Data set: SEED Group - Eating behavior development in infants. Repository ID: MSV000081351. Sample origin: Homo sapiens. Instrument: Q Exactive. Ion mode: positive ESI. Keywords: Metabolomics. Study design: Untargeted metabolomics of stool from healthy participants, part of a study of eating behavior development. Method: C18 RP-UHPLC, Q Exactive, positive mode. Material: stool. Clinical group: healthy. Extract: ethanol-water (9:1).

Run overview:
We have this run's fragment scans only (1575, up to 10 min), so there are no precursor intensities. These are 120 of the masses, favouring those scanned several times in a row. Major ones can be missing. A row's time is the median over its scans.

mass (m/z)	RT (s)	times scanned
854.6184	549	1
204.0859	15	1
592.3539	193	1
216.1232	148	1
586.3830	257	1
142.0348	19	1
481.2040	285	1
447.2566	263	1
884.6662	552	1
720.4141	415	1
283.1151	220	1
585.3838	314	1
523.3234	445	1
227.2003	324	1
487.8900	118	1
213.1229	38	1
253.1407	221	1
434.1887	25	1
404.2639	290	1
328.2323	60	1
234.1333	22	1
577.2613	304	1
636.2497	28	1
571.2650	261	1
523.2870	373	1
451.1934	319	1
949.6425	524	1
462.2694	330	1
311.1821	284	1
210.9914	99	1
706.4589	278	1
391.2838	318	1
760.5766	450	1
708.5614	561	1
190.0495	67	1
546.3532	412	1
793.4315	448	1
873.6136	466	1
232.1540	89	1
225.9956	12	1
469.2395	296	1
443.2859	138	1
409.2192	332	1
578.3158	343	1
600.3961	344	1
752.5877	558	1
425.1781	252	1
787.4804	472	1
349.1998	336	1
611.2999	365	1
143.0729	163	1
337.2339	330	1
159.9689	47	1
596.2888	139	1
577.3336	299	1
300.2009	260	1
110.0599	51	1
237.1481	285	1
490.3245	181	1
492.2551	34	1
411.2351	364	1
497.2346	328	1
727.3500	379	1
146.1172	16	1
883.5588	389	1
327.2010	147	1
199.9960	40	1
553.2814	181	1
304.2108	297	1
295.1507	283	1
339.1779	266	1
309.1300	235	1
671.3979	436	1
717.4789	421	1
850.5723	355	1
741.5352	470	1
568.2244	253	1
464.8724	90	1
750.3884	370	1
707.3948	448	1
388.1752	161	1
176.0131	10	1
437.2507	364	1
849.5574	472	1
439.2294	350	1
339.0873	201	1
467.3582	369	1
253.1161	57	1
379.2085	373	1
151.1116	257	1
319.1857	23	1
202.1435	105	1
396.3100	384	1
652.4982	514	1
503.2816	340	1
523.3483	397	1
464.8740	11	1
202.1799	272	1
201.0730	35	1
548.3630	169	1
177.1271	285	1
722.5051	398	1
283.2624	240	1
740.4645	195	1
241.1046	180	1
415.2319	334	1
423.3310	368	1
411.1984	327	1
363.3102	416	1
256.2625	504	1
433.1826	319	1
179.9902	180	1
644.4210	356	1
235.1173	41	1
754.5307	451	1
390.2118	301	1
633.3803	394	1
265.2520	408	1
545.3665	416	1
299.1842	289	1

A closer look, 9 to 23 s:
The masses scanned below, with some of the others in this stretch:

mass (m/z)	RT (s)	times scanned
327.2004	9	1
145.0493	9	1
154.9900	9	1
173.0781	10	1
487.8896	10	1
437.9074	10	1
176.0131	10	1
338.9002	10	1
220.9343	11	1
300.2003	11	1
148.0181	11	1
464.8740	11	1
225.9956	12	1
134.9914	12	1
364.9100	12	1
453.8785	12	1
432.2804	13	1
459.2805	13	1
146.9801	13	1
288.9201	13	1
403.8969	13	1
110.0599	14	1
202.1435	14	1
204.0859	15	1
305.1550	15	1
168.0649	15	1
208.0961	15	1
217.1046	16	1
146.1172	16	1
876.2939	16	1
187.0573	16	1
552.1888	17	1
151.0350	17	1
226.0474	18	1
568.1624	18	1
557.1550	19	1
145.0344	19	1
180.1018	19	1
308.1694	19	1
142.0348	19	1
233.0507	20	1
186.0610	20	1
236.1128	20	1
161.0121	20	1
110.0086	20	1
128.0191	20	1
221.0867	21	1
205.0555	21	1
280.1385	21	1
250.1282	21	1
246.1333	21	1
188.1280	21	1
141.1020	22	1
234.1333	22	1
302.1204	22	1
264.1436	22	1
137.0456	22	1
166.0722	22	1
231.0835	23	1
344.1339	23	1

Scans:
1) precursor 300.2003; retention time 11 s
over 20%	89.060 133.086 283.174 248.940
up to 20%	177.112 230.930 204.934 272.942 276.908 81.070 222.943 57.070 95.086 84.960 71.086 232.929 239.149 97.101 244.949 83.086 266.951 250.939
Likely Hexaethylene glycol, OCCOCCOCCOCCOCCOCCO (C12H26O7, [M+NH4]+). Estimated probability 0.83.
Possible structures for C12H26O7 [M+NH4]+ (probability):
  83% Hexaethylene glycol, OCCOCCOCCOCCOCCOCCO
  17% not listed
Assigned peaks:
  283.174 C12H27O7+
  239.149 C10H23O6+
  97.101 C7H13+
  95.086 C7H11+
  89.060 C4H9O2+
  83.086 C6H11+
  81.070 C6H9+
  71.086 C5H11+
  57.070 C4H9+

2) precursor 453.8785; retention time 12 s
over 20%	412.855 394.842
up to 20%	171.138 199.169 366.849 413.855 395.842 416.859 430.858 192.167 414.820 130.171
Reads as inorganic or metal-containing ion. Estimated probability 0.80.

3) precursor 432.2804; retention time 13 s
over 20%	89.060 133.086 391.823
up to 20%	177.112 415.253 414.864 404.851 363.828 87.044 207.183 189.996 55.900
Likely Nonaethylene glycol, OCCOCCOCCOCCOCCOCCOCCOCCOCCO (C18H38O10, [M+NH4]+). Estimated probability 0.86. Class: Organooxygen compounds.
Possible structures for C18H38O10 [M+NH4]+ (probability):
  86% Nonaethylene glycol, OCCOCCOCCOCCOCCOCCOCCOCCOCCO
  14% not listed
Assigned peaks:
  415.253 C18H39O10+
  177.112 C8H17O4+
  89.060 C4H9O2+

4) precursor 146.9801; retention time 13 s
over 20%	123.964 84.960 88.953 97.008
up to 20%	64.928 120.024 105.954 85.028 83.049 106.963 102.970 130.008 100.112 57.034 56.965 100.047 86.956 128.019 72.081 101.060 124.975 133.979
Reads as inorganic or metal-containing ion. This scan alone may not settle the call. Estimated probability 0.78.

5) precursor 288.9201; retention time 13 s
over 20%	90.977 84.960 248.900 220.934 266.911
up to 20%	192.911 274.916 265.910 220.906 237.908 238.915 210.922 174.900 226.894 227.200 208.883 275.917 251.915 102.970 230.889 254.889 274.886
Reads as inorganic or metal-containing ion. Estimated probability 0.80.

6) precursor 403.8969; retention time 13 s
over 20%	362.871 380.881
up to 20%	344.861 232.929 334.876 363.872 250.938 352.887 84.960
Reads as inorganic or metal-containing ion. Estimated probability 0.80.

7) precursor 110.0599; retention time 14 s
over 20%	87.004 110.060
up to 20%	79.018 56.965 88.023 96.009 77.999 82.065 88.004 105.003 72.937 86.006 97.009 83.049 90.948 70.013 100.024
Best ion formula, uncertain: C6H8NO+. This scan alone may not settle the call. Much of the strong signal is not assigned to this ion.

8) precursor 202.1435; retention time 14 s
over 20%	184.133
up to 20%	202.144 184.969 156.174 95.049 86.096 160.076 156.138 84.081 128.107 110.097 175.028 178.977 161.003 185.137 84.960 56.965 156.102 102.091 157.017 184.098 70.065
Best ion formula, uncertain: C10H20NO3+. Estimated probability 0.88.
Assigned peaks:
  202.144 precursor
  184.133 C10H18NO2+
  156.138 C9H18NO+
  95.049 C6H7O+
  86.096 C5H12N+
  84.081 C5H10N+

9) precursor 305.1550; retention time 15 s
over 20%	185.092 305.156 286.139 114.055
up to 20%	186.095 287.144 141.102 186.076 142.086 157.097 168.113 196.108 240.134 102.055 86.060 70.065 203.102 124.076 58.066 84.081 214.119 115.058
Elutes with scan 1, and the two masses fit one molecule, C12H26O7, as [M+NH4]+ there and [M+Na]+ here. From this scan alone: Low-mass fragments fit 142.086 C7H12NO2+. No confident formula. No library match.

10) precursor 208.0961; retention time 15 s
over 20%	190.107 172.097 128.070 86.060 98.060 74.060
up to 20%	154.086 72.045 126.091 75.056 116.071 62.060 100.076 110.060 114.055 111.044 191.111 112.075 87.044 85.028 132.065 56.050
Ion formula C11H14NO3+; adduct and structure open. This scan alone may not settle the call.

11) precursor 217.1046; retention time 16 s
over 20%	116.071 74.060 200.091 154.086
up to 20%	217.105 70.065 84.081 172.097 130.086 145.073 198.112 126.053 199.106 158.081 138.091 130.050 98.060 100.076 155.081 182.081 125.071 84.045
Reads as inorganic or metal-containing ion. This scan alone may not settle the call. Estimated probability 0.78.

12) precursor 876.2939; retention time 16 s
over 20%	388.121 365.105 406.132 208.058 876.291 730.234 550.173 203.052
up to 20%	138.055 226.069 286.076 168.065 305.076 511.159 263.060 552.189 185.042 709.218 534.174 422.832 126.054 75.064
Likely formula C32H55NO25 ([M+Na]+, ion C32H55NNaO25+). Estimated probability 0.95.
Possible structures for C32H55NO25 [M+Na]+ (probability):
  20% Lacto-N-fucopentaose V, CC(=O)NC1C(OC2C(O)C(CO)OC(OC(C(O)CO)C(OC3OC(C)C(O)C(O)C3O)C(O)C=O)C2O)OC(CO)C(O)C1OC1OC(CO)C(O)C(O)C1O
  17% CC(=O)NC1C(OC2C(O)C(CO)OC(OC3C(CO)OC(O)C(O)C3OC3OC(C)C(O)C(O)C3O)C2O)OC(CO)C(O)C1OC1OC(CO)C(O)C(O)C1O
  11% CC(=O)NC1C(OC2C(O)C(CO)OC(OC3C(CO)OC(O)C(O)C3O)C2O)OC(CO)C(OC2OC(C)C(O)C(O)C2O)C1OC1OC(CO)C(O)C(O)C1O
  6% CC(=O)NC1C(OC2C(O)C(CO)OC(OC3C(CO)OC(OC4OC(C)C(O)C(O)C4O)C(O)C3O)C2O)OC(CO)C(O)C1OC1OC(CO)C(O)C(O)C1O
  46% not listed
Assigned peaks:
  876.291 precursor
  552.189 C20H35NNaO15+
  550.173 C20H33NNaO15+
  406.132 C14H25NNaO11+
  388.121 C14H23NNaO10+
  365.105 C12H22NaO11+
  286.076 C8H16NO10+
  263.060 C6H15O11+
  226.069 C8H13NNaO5+
  208.058 C8H11NNaO4+
  203.052 C6H12NaO6+
  185.042 C6H10NaO5+
  168.065 C8H10NO3+
  138.055 C7H8NO2+
  126.054 C6H8NO2+

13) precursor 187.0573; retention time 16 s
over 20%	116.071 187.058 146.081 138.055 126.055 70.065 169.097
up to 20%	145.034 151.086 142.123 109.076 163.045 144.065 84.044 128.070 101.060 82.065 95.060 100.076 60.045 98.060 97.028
Low-mass fragments fit 101.060 C5H9O2+, 95.060 C5H7N2+, 84.044 C4H6NO+, 82.065 C5H8N+. No confident formula. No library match.

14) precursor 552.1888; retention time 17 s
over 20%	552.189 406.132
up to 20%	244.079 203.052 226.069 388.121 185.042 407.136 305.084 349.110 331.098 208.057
Putatively Glycan H-Trisaccharide (C20H35NO15, [M+Na]+): CC(=O)NC1C(O)OC(CO)C(OC2OC(CO)C(O)C(O)C2OC2OC(C)C(O)C(O)C2O)C1O Alternative with the same formula: Glycan A-Trisaccharide (CC(=O)NC1C(OC2C(O)C(CO)OC(O)C2OC2OC(C)C(O)C(O)C2O)OC(CO)C(O)C1O). (Organic oxygen compounds / Organooxygen compounds).
Assigned peaks:
  552.189 precursor
  406.132 C14H25NNaO11+
  388.121 C14H23NNaO10+
  305.084 C10H18NaO9+
  244.079 C8H15NNaO6+
  226.069 C8H13NNaO5+
  208.057 C8H11NNaO4+
  203.052 C6H12NaO6+
  185.042 C6H10NaO5+

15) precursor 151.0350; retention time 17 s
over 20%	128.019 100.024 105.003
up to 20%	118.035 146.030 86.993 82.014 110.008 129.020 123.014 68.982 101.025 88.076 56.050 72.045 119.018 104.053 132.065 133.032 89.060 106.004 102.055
Likely magnesium adduct ion: MgC5H7N2O2+. Estimated probability 0.79.

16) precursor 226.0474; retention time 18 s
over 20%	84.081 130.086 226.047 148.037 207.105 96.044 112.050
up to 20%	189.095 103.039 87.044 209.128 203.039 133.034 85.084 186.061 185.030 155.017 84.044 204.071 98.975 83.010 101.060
Low-mass fragments fit 130.086 C6H12NO2+, 112.050 C4H6N3O+, 103.039 C4H7O3+, 101.060 C5H9O2+, 96.044 C5H6NO+, 87.044 C4H7O2+, 84.081 C5H10N+, 84.044 C4H6NO+. Ranked ion formulas (unconfirmed): C6H13NO6P+, score 0.22. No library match.

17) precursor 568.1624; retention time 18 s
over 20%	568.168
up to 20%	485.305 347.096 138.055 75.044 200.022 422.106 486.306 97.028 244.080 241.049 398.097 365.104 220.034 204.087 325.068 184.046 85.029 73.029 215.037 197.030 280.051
Appears at about the same time as scan 14, and the two masses fit one molecule, C20H35NO15, as [M+Na]+ there and [M+K]+ here. From this scan alone: Mass differences fit C6H10O4 to 422.106. Low-mass fragments fit 138.055 C7H8NO2+, 97.028 C5H5O2+, 85.029 C4H5O2+, 75.044 C3H7O2+, 73.029 C3H5O2+. No confident formula. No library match.

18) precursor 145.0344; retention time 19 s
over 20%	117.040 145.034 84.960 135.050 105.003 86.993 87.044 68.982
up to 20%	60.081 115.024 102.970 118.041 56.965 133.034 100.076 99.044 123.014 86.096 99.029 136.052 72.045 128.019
Likely magnesium adduct ion: MgC4H9O4+. Estimated probability 0.63.

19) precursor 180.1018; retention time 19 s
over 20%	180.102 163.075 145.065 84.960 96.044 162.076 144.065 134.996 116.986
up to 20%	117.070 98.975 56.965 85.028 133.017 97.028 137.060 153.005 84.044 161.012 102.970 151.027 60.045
[M+H]+ of C10H13NO2; a weak lead is Salsolinol, CC1NCCc2cc(O)c(O)cc21 or something close to it. Estimated probability 0.56.
Possible structures for C10H13NO2 [M+H]+ (probability):
  35% Salsolinol, CC1NCCc2cc(O)c(O)cc21
  31% ADTN, NC1CCc2cc(O)c(O)cc2C1
  4% 3-methyl-1,2,3,4-tetrahydroisoquinoline-7,8-diol, CC1Cc2ccc(O)c(O)c2CN1
  30% not listed
Assigned peaks:
  180.102 precursor
  163.075 C10H11O2+
  145.065 C10H9O+
  137.060 C8H9O2+
  117.070 C9H9+
  97.028 C5H5O2+
  96.044 C5H6NO+
  85.028 C4H5O2+
  84.044 C4H6NO+
  60.045 C2H6NO+

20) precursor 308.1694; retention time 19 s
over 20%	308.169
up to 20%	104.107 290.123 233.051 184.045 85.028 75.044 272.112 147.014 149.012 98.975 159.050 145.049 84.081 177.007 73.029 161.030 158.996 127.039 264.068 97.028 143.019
Best ion formula, uncertain: C13H26NO7+. This scan alone may not settle the call. Estimated probability 0.63.
Assigned peaks:
  308.169 precursor
  184.045 C4H10NO7+
  145.049 C6H9O4+
  127.039 C6H7O3+
  104.107 C5H14NO+
  97.028 C5H5O2+
  85.028 C4H5O2+
  84.081 C5H10N+
  75.044 C3H7O2+
  73.029 C3H5O2+

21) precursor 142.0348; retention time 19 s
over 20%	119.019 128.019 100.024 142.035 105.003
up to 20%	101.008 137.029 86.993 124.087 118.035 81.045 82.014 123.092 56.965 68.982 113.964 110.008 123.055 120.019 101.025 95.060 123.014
Likely magnesium adduct ion: MgC4H8NO3+. Estimated probability 0.70.

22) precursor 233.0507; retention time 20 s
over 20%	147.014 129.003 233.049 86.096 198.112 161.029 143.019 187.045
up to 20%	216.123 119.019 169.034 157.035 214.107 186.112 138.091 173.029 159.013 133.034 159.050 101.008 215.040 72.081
Mass differences fit CH2O2 to 187.045, C2H4O2 to 173.029, CH2O2 + H2O to 169.034, C2H2O3 to 159.050. No confident formula. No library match.

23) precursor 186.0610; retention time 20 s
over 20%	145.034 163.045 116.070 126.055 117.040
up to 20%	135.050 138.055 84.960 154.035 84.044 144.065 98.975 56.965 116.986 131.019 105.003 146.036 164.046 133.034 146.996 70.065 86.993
Mass differences fit CH4O to 154.035. Low-mass fragments fit 116.070 C5H10NO2+. No confident formula. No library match.

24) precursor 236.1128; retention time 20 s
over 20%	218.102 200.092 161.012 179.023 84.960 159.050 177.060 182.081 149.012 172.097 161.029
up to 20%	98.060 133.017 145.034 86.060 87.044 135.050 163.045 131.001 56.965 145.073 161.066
Ion formula C9H18NO6+; adduct and structure open. Much of the strong signal is not assigned to this ion.

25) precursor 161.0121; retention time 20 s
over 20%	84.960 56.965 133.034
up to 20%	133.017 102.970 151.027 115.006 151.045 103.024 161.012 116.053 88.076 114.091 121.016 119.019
Reads as metal adduct ion. Estimated probability 0.52.

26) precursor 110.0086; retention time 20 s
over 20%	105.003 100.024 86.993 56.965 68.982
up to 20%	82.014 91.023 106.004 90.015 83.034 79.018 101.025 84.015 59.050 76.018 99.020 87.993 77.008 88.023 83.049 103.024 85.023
Likely magnesium adduct ion: MgC3H4NO2+. Estimated probability 0.82.

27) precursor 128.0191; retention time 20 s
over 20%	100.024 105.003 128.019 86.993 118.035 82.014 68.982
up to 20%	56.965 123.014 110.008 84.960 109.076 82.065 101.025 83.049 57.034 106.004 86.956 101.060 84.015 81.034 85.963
Likely magnesium adduct ion: MgC3H6NO3+. Estimated probability 0.73.

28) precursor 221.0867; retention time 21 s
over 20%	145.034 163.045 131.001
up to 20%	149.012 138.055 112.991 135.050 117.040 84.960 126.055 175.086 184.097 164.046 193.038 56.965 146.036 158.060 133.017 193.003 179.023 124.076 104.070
No confident formula. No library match.

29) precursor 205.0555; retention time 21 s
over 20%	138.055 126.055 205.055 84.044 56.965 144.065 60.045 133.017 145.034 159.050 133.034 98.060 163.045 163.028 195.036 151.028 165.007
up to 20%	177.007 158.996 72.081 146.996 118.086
Mass differences fit C2H2O to 163.045, CH2O2 to 159.050, C2H4O2 to 145.034. No confident formula. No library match.

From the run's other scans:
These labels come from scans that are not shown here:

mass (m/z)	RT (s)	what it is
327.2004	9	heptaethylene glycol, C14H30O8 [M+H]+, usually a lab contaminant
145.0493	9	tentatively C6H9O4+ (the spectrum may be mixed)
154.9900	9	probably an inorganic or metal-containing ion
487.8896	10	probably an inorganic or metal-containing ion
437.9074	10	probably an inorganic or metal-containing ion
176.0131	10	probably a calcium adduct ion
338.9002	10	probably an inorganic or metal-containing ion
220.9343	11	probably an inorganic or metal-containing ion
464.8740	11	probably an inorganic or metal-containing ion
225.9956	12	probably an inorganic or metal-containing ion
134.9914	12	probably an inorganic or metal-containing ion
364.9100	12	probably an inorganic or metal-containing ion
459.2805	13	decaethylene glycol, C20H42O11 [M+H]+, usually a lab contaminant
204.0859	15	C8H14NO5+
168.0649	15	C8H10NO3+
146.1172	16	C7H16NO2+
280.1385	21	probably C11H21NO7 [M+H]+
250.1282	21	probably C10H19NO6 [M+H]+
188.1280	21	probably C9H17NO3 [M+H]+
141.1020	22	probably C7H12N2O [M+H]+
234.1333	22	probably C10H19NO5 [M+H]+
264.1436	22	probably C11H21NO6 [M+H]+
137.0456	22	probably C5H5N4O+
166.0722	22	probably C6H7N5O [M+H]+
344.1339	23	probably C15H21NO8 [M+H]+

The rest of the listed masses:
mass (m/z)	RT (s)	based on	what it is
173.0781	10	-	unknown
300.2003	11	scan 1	likely Hexaethylene glycol, C12H26O7 [M+NH4]+, usually a lab contaminant
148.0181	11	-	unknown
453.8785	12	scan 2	probably an inorganic or metal-containing ion
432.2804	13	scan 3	likely Nonaethylene glycol, C18H38O10 [M+NH4]+, usually a lab contaminant
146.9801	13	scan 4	probably an inorganic or metal-containing ion
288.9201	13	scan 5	probably an inorganic or metal-containing ion
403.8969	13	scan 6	probably an inorganic or metal-containing ion
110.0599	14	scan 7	tentatively C6H8NO+ (the spectrum may be mixed)
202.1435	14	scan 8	tentatively C10H20NO3+
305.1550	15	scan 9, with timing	probably [M+Na]+ of the molecule that gives 300.2003 (likely Hexaethylene glycol), usually a lab contaminant
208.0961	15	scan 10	probably C11H14NO3+
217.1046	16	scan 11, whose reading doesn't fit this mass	unknown
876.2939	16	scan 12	probably C32H55NO25 [M+Na]+
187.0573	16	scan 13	unknown
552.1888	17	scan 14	putatively Glycan H-Trisaccharide or an isomer, C20H35NO15 [M+Na]+
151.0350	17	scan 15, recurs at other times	probably a magnesium adduct ion (perhaps background, or a peak's tail)
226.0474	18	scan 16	unknown
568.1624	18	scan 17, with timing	probably [M+K]+ of the molecule that gives 552.1888 (putatively Glycan H-Trisaccharide or an isomer)
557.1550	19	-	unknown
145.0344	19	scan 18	probably a magnesium adduct ion
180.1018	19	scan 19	tentatively Salsolinol or an isomer, C10H13NO2 [M+H]+
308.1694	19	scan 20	tentatively C13H26NO7+
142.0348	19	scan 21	probably a magnesium adduct ion
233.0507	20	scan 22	unknown
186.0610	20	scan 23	unknown
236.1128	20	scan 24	probably C9H18NO6+ (the spectrum may be mixed)
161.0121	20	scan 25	probably a metal adduct ion
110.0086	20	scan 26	probably a magnesium adduct ion
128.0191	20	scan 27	probably a magnesium adduct ion
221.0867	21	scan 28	unknown
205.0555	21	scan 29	unknown
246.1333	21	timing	probably [M+H-H2O]+ of the molecule that gives 264.1436 (C11H21NO6)
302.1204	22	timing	probably [M+Na]+ of the molecule that gives 280.1385 (C11H21NO7)
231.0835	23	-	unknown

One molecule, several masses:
- At 11 s, 2 masses probably come from one molecule, likely Hexaethylene glycol (C12H26O7), usually a lab contaminant: 300.2003 [M+NH4]+ and 305.1550 [M+Na]+.
- At 17 s, 2 masses probably come from one molecule, putatively Glycan H-Trisaccharide or an isomer (C20H35NO15): 552.1888 [M+Na]+ and 568.1624 [M+K]+.
- At 21 s, 2 masses probably come from one molecule, C11H21NO7: 280.1385 [M+H]+ and 302.1204 [M+Na]+.
- At 22 s, 2 masses probably come from one molecule, C11H21NO6: 264.1436 [M+H]+ and 246.1333 [M+H-H2O]+.